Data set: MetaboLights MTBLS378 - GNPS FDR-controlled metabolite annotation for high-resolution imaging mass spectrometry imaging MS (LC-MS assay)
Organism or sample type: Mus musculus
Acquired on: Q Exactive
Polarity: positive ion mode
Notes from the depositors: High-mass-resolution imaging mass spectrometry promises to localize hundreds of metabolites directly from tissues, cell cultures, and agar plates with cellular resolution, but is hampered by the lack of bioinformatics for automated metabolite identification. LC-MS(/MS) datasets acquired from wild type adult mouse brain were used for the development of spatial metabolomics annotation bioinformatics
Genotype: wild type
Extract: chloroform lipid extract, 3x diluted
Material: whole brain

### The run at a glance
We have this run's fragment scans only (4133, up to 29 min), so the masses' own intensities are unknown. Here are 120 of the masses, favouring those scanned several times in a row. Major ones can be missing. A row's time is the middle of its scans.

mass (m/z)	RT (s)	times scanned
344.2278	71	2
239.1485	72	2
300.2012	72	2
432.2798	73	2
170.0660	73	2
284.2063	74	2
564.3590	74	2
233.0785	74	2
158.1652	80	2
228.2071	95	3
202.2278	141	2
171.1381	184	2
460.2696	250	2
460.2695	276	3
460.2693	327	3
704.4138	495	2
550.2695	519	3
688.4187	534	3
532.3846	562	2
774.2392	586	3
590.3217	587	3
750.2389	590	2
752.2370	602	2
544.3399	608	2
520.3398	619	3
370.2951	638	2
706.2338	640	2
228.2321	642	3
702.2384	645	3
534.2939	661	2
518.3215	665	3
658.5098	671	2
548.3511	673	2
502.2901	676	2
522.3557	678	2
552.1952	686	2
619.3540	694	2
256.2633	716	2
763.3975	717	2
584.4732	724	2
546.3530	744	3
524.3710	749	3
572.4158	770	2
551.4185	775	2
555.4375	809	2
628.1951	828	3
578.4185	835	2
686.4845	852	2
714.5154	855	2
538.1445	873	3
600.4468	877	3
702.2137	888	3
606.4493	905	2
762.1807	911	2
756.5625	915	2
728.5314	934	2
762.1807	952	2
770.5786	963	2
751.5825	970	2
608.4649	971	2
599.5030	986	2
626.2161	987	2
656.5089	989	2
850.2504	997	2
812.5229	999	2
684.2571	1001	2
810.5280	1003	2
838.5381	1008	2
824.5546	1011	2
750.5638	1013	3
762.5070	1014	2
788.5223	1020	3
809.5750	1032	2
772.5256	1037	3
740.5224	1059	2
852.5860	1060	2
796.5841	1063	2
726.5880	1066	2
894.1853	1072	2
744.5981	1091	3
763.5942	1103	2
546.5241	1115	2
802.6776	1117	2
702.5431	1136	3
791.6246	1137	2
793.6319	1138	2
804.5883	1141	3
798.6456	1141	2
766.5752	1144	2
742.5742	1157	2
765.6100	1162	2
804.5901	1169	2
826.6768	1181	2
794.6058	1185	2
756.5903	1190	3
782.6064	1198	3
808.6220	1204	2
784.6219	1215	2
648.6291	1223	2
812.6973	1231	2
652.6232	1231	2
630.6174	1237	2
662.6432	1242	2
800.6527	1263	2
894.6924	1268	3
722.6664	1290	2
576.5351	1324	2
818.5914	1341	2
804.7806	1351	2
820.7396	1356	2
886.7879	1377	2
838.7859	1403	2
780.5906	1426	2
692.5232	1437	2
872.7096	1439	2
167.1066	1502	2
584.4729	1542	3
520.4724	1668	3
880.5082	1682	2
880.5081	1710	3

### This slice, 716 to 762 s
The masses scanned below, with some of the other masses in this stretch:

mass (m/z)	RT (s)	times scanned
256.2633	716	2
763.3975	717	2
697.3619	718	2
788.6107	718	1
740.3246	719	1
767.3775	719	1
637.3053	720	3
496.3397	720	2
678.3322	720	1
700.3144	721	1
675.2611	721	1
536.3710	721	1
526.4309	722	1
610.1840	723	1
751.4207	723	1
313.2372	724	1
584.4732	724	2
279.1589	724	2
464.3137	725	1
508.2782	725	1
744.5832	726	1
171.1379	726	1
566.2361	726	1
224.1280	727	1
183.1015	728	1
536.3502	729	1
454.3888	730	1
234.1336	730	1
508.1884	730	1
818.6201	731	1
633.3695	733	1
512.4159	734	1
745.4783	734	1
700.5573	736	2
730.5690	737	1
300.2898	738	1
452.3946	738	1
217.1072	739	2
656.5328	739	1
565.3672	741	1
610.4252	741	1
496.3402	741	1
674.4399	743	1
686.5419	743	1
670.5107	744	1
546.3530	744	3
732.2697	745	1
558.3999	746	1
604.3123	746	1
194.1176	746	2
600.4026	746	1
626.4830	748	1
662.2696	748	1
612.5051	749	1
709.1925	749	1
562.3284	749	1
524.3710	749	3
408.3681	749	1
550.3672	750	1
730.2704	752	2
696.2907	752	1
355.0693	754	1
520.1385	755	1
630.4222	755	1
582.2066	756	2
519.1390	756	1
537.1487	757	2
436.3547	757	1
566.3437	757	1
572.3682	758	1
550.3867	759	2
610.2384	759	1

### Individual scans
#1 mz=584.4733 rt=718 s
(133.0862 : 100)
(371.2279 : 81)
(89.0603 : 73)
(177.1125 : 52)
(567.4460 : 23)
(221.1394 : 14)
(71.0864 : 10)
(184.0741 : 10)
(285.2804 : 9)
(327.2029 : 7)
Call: Fragments: 567.4460 C30H63O9+, 371.2279 C16H35O9+, 221.1394 C10H21O5+, 177.1125 C8H17O4+, 133.0862 C6H13O3+, 89.0603 C4H9O2+. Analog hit: Polidocanol | CCCCCCCCCCCCOCCOCCOCCOCCOCCOCCOCCOCCOCCO | [M+NH4]+ | delta -15.9949 | -O. Formula C30H62O9, [M+NH4]+. Treat the relationship as a lead only.

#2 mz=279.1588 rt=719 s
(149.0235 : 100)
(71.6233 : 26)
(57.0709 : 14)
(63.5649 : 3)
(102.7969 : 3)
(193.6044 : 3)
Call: Likely formula C16H22O4 ([M+H]+, ion C16H23O4+). This scan alone may not settle the call.

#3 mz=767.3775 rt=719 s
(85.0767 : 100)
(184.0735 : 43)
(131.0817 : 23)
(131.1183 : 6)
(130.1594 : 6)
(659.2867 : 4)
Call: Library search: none. Formula: undetermined. By mass alone: 131.1183 C6H15N2O+, 131.0817 C5H11N2O2+, 130.1594 C8H20N+, 85.0767 C4H9N2+.

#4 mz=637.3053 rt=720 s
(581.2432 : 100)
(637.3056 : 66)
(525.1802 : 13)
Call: Tentatively CC(C)(C)c1ccc(OP2(=O)OCC3(CO2)COP(=O)(Oc2ccc(C(C)(C)C)cc2C(C)(C)C)OC3)c(C(C)(C)C)c1 (C33H50O8P2, [M+H]+). This scan alone may not settle the call.
Candidates for C33H50O8P2 [M+H]+, with the chance of each:
- 0.60 CC(C)(C)c1ccc(OP2(=O)OCC3(CO2)COP(=O)(Oc2ccc(C(C)(C)C)cc2C(C)(C)C)OC3)c(C(C)(C)C)c1
- 0.40 not listed

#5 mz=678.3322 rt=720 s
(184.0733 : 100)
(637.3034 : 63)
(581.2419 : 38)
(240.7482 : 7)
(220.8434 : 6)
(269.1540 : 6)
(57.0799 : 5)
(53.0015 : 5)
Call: Best ion formula, uncertain: C35H54NO8P2+. Another ion of the same compound would help confirm this.

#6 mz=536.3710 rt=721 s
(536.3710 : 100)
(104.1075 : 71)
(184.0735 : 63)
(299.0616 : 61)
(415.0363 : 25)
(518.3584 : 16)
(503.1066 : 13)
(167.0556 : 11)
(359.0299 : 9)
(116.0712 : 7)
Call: Assigned ions: 116.0712 C5H10NO2+, 104.1075 C5H14NO+. [M+H]+ of LPC 19:1, C27H54NO7P (rule-based lipid annotation). The chain is known only by its carbons and double bonds.

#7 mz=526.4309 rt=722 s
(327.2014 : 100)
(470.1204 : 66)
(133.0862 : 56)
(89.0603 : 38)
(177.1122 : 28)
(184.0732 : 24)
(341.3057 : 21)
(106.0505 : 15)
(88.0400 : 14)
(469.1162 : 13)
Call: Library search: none. Formula: undetermined. By mass alone: 133.0862 C6H13O3+, 106.0505 C3H8NO3+, 89.0603 C4H9O2+, 88.0400 C3H6NO2+. Possible markers: 133.0862 (polyethylene glycol unit), 89.0603 (polyethylene glycol unit).

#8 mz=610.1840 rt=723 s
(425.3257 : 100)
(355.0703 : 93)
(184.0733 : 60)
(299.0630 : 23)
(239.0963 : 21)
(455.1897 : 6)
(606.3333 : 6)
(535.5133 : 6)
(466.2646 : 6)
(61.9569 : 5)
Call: Reads as siloxane background ion.

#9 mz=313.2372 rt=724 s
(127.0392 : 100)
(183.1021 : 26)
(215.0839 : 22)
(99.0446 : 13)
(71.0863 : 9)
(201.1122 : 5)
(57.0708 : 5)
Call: Assigned product ions: 201.1122 C10H17O4+, 183.1021 C10H15O3+, 127.0392 C6H7O3+, 99.0446 C5H7O2+, 71.0863 C5H11+, 57.0708 C4H9+. Likely formula C18H32O4 ([M+H]+, ion C18H33O4+).

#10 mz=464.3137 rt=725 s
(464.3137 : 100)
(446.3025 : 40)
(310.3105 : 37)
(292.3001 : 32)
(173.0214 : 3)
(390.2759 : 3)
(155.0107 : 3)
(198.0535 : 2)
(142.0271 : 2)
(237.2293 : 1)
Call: Fragments: 446.3025 C23H45NO5P+, 310.3105 C20H40NO+. Lipid LPE O-18:2 (C23H46NO6P, [M+H]+); chains and positions are not fixed.

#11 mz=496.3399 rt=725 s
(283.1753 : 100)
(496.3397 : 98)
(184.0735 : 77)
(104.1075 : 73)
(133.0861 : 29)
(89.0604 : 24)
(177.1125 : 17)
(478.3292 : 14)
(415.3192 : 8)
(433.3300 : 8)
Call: Fragments: 478.3292 C24H49NO6P+, 104.1075 C5H14NO+. Level 3: LPC 16:0 | C24H50NO7P | [M+H]+.

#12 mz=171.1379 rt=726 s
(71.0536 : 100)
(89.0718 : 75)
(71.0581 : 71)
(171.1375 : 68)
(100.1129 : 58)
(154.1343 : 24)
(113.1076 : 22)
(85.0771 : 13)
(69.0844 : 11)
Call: Ion formula C10H19O2+; adduct and structure open. This scan alone may not settle the call. Much of the strong signal is not assigned to this ion.

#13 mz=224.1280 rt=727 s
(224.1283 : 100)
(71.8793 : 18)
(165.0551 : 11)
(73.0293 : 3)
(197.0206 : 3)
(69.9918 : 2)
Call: Fragments: 165.0551 C9H9O3+, 73.0293 C3H5O2+, 69.9918 C2NO2+. Best ion formula, uncertain: C12H18NO3+.

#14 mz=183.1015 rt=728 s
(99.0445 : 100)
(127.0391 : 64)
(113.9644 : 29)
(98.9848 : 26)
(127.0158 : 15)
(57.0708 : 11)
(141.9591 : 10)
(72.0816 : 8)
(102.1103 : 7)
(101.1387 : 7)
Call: Likely formula C10H14O3 ([M+H]+, ion C10H15O3+).

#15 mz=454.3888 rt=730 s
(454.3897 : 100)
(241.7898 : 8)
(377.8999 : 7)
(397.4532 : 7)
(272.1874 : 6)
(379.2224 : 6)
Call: Ion formula C27H52NO4+; adduct and structure open. This scan alone may not settle the call.

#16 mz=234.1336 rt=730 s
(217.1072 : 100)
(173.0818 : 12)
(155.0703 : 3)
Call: Fragments: 217.1072 C10H17O5+, 173.0818 C8H13O4+. Lactone G (AA-DEG), O=C1CCCCC(=O)OCCOCCO1 or a close isomer (C10H16O5, [M+NH4]+).
Candidates for C10H16O5 [M+NH4]+, with the chance of each:
- 0.46 Lactone G (AA-DEG), O=C1CCCCC(=O)OCCOCCO1
- 0.54 not listed

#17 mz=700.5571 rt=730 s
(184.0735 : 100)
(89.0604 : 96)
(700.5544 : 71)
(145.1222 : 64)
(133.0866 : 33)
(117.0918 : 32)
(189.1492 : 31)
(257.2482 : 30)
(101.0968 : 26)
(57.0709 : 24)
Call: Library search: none. Formula: undetermined. By mass alone: 133.0866 C6H13O3+, 117.0918 C6H13O2+, 101.0968 C6H13O+, 89.0604 C4H9O2+. Possible markers: 133.0866 (polyethylene glycol unit), 89.0604 (polyethylene glycol unit).

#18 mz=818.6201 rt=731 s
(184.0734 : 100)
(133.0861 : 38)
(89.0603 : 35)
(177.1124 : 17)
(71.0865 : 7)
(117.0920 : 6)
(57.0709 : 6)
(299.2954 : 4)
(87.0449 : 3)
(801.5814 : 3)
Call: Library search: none. Formula: undetermined. By mass alone: 133.0861 C6H13O3+, 89.0603 C4H9O2+. Possible markers: 133.0861 (polyethylene glycol unit), 89.0603 (polyethylene glycol unit).

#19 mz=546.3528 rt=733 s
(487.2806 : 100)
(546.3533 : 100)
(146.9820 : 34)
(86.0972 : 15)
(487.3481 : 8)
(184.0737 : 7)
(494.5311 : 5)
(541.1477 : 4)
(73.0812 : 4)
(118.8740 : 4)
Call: Fragment formulas: 487.2806 C23H45NaO7P+, 146.9820 C2H5NaO4P+, 86.0972 C5H12N+. Probably LPC 18:0, C26H54NO7P, as [M+Na]+.

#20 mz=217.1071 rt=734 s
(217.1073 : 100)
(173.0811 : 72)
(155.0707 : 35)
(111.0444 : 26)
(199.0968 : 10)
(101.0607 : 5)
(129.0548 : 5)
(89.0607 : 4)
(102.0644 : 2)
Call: Ion formula C10H17O5+; adduct and structure open. This scan alone may not settle the call.

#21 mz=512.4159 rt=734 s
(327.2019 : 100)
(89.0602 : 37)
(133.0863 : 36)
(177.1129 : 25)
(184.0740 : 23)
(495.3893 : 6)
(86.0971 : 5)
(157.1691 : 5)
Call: Assigned product ions: 327.2019 C14H31O8+, 89.0602 C4H9O2+. Likely formula C26H54O8 ([M+NH4]+, ion C26H58NO8+).
Candidates for C26H54O8 [M+NH4]+, with the chance of each:
- 0.14 Dodecylheptaglycol, CCCCCCCCCCCCOCCOCCOCCOCCOCCOCCOCCO
- 0.07 CCCCCCCCCCC(C)OCCOCCOCCOCCOCCOCCOCCO (in silico)
- 0.06 CCCCCCCC(CCCC)OCCOCCOCCOCCOCCOCCOCCO
- 0.73 not listed

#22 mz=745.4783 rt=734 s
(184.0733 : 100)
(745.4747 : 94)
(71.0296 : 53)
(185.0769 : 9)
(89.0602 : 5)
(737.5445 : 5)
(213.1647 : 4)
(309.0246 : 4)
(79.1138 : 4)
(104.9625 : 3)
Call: A weak lead: PS 32:4, C38H66NO10P, [M+NH4]+.

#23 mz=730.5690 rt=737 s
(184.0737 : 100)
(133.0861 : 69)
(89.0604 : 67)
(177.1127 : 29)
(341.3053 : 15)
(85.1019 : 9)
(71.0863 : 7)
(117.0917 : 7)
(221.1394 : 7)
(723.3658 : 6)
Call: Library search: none. Formula: undetermined. By mass alone: 133.0861 C6H13O3+, 117.0917 C6H13O2+, 89.0604 C4H9O2+, 85.1019 C6H13+. Possible markers: 133.0861 (polyethylene glycol unit), 89.0604 (polyethylene glycol unit).

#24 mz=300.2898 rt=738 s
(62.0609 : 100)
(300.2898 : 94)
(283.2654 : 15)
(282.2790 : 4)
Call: Fragment formulas: 282.2790 C18H36NO+, 62.0609 C2H8NO+. [M+H]+ of NAE 16:0, C18H37NO2 (rule-based lipid annotation).

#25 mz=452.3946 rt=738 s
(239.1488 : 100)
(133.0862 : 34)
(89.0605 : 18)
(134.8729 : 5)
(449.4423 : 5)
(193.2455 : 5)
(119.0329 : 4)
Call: [M+NH4]+ of C24H50O6; a weak lead is CCCCCCCCCCCCCCOCCOCCOCCOCCOCCO or something close to it.
Candidates for C24H50O6 [M+NH4]+, with the chance of each:
- 0.42 CCCCCCCCCCCCCCOCCOCCOCCOCCOCCO
- 0.58 not listed

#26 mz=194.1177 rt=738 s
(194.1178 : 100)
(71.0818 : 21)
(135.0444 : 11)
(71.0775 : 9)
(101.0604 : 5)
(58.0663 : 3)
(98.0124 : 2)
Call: Fragment formulas: 135.0444 C8H7O2+, 101.0604 C5H9O2+. Best ion formula, uncertain: C11H16NO2+.

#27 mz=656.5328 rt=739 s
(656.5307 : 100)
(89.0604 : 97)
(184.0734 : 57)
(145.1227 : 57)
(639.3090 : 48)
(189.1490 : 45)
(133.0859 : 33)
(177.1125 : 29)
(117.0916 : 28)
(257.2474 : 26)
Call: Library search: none. Formula: undetermined. By mass alone: 145.1227 C8H17O2+, 133.0859 C6H13O3+, 117.0916 C6H13O2+, 89.0604 C4H9O2+. Possible markers: 133.0859 (polyethylene glycol unit), 89.0604 (polyethylene glycol unit).

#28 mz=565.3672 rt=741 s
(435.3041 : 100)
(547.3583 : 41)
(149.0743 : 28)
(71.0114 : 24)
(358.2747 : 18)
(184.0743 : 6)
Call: Likely formula C31H52N2O5S ([M+H]+, ion C31H53N2O5S+).

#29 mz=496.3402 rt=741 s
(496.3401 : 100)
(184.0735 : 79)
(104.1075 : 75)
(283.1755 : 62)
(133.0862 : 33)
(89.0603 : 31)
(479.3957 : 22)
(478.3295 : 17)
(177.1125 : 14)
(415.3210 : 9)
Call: Lipid: LPC 16:0 (C24H50NO7P, [M+H]+). The spectrum gives chain length, not branching or attachment site.

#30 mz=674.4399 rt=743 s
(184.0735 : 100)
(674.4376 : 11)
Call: Probably PS 29:1, C35H66NO10P, as [M+H-H2O]+.

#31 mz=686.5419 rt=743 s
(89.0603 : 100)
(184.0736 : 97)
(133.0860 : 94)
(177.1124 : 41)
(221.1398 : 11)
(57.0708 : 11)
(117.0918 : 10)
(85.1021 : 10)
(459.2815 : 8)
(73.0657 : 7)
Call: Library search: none. Formula: undetermined. By mass alone: 133.0860 C6H13O3+, 117.0918 C6H13O2+, 89.0603 C4H9O2+. Possible markers: 133.0860 (polyethylene glycol unit), 89.0603 (polyethylene glycol unit).

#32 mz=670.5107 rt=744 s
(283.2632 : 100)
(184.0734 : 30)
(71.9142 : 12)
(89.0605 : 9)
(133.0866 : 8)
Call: Peaks explained: 283.2632 C18H35O2+, 133.0866 C6H13O3+, 89.0605 C4H9O2+. Likely formula C34H68O11 ([M+NH4]+, ion C34H72NO11+).
Candidates for C34H68O11 [M+NH4]+, with the chance of each:
- 0.51 CCCCCCCCCCCCCCCC(=O)OCCOCCOCCOCCOCCOCCOCCOCCOCCO
- 0.49 not listed

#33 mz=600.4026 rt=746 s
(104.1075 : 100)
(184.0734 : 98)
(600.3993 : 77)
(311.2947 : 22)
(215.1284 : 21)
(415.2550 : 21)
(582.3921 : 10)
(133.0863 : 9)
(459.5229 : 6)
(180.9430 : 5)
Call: Fragments: 582.3921 C32H57NO6P+, 311.2947 C20H39O2+, 215.1284 C11H19O4+, 104.1075 C5H14NO+. [M+H]+ of LPC 24:4, C32H58NO7P (rule-based lipid annotation).

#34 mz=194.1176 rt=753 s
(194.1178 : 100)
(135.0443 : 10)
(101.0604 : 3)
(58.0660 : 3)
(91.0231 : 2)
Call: Fragment formulas: 135.0443 C8H7O2+, 101.0604 C5H9O2+, 58.0660 C3H8N+. Likely formula C11H15NO2 ([M+H]+, ion C11H16NO2+).
Candidates for C11H15NO2 [M+H]+, with the chance of each:
- 0.11 1,3-Benzodioxolylbutanamine, CCC(N)Cc1ccc2c(c1)OCO2
- 0.06 CNC(C)Cc1cccc(C(=O)O)c1 (in silico)
- 0.83 not listed

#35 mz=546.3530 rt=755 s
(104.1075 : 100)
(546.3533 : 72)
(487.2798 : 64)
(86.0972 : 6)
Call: Fragment formulas: 487.2798 C23H45NaO7P+, 104.1075 C5H14NO+. A weak lead: LPC 18:0, C26H54NO7P, [M+Na]+.

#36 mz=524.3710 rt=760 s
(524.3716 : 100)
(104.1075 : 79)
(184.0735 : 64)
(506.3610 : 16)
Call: This mass peaks at the same time as that of scan 19, and the two masses fit one molecule, C26H54NO7P, as [M+Na]+ there and [M+H]+ here. Assigned product ions: 506.3610 C26H53NO6P+, 104.1075 C5H14NO+. Lipid: LPC 18:0 (C26H54NO7P, [M+H]+). Branching and the place of the chain on the backbone are not determined.

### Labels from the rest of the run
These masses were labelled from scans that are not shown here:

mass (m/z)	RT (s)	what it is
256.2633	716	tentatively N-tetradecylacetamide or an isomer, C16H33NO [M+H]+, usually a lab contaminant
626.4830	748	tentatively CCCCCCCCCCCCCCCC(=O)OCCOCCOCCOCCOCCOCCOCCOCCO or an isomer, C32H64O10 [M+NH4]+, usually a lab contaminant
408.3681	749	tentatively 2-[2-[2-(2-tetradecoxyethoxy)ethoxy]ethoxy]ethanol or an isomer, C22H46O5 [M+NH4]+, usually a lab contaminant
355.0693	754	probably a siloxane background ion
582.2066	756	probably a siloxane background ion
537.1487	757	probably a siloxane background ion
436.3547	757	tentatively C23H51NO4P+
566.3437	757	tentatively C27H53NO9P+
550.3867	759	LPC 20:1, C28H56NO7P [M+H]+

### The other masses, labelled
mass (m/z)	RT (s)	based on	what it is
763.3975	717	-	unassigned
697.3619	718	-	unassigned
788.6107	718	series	likely an ethoxylated polymer, one of a series with steps of C2H4O
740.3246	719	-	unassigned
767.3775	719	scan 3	unassigned
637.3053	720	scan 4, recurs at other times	tentatively CC(C)(C)c1ccc(OP2(=O)OCC3(CO2)COP(=O)(Oc2ccc(C(C)(C)C)cc2C(C)(C)C)OC3)c(C(C)(C)C)c1, C33H50O8P2 [M+H]+, usually a lab contaminant (perhaps background, or a peak's tail)
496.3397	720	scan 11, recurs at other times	LPC 16:0, C24H50NO7P [M+H]+ (perhaps background, or a peak's tail)
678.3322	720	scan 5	tentatively C35H54NO8P2+
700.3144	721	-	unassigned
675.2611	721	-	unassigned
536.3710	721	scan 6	LPC 19:1, C27H54NO7P [M+H]+
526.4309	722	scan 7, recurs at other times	unassigned (perhaps background, or a peak's tail)
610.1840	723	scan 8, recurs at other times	probably a siloxane background ion (perhaps background, or a peak's tail)
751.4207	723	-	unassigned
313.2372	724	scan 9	probably C18H32O4 [M+H]+
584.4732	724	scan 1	probably C30H62O9 [M+NH4]+
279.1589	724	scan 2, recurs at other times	probably C16H22O4 [M+H]+ (perhaps background, or a peak's tail)
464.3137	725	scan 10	LPE O-18:2, C23H46NO6P [M+H]+
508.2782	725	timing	probably [M+2Na-H]+ of the molecule that gives 464.3137 (LPE O-18:2)
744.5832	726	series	likely an ethoxylated polymer, one of a series with steps of C2H4O
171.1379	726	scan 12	probably C10H19O2+ (the spectrum may be mixed)
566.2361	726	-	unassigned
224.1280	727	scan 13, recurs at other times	tentatively C12H18NO3+ (perhaps background, or a peak's tail)
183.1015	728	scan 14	probably C10H14O3 [M+H]+
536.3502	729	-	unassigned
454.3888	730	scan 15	probably C27H52NO4+
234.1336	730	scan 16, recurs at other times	Lactone G (AA-DEG) or an isomer, C10H16O5 [M+NH4]+, usually a lab contaminant (perhaps background, or a peak's tail)
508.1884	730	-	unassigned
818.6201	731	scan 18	unassigned
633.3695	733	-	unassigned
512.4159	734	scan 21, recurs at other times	probably C26H54O8 [M+NH4]+ (perhaps background, or a peak's tail)
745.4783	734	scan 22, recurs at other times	tentatively PS 32:4, C38H66NO10P [M+NH4]+ (perhaps background, or a peak's tail)
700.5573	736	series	likely an ethoxylated polymer, one of a series with steps of C2H4O
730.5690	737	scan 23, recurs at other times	unassigned (perhaps background, or a peak's tail)
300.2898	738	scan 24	NAE 16:0, C18H37NO2 [M+H]+
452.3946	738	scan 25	tentatively CCCCCCCCCCCCCCOCCOCCOCCOCCOCCO or an isomer, C24H50O6 [M+NH4]+, usually a lab contaminant
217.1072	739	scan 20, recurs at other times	probably C10H17O5+ (perhaps background, or a peak's tail)
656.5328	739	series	likely an ethoxylated polymer, one of a series with steps of C2H4O
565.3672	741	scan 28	probably C31H52N2O5S [M+H]+
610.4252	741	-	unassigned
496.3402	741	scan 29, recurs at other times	LPC 16:0, C24H50NO7P [M+H]+ (perhaps background, or a peak's tail)
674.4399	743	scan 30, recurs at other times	likely PS 29:1, C35H66NO10P [M+H-H2O]+ (perhaps background, or a peak's tail)
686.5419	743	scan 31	unassigned
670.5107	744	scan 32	probably C34H68O11 [M+NH4]+
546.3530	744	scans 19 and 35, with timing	probably [M+Na]+ of the molecule that gives 524.3710 (LPC 18:0)
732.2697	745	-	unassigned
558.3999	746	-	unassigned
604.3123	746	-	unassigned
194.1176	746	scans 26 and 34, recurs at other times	probably C11H15NO2 [M+H]+ (perhaps background, or a peak's tail)
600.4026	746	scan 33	LPC 24:4, C32H58NO7P [M+H]+
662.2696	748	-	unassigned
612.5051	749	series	likely an ethoxylated polymer, one of a series with steps of C2H4O
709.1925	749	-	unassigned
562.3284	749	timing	probably [M+K]+ of the molecule that gives 524.3710 (LPC 18:0)
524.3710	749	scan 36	LPC 18:0, C26H54NO7P [M+H]+
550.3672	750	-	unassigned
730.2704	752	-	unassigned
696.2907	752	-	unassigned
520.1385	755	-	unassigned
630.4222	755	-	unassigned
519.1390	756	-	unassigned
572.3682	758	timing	probably [M+Na]+ of the molecule that gives 550.3867 (LPC 20:1)
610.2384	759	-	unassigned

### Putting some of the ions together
- At 725 s, 2 masses probably come from one molecule, LPE O-18:2 (C23H46NO6P): 464.3137 [M+H]+ and 508.2782 [M+2Na-H]+.
- At 749 s, 3 masses probably come from one molecule, LPC 18:0 (C26H54NO7P): 524.3710 [M+H]+, 546.3530 [M+Na]+ and 562.3284 [M+K]+.
- At 759 s, 2 masses probably come from one molecule, LPC 20:1 (C28H56NO7P): 550.3867 [M+H]+ and 572.3682 [M+Na]+.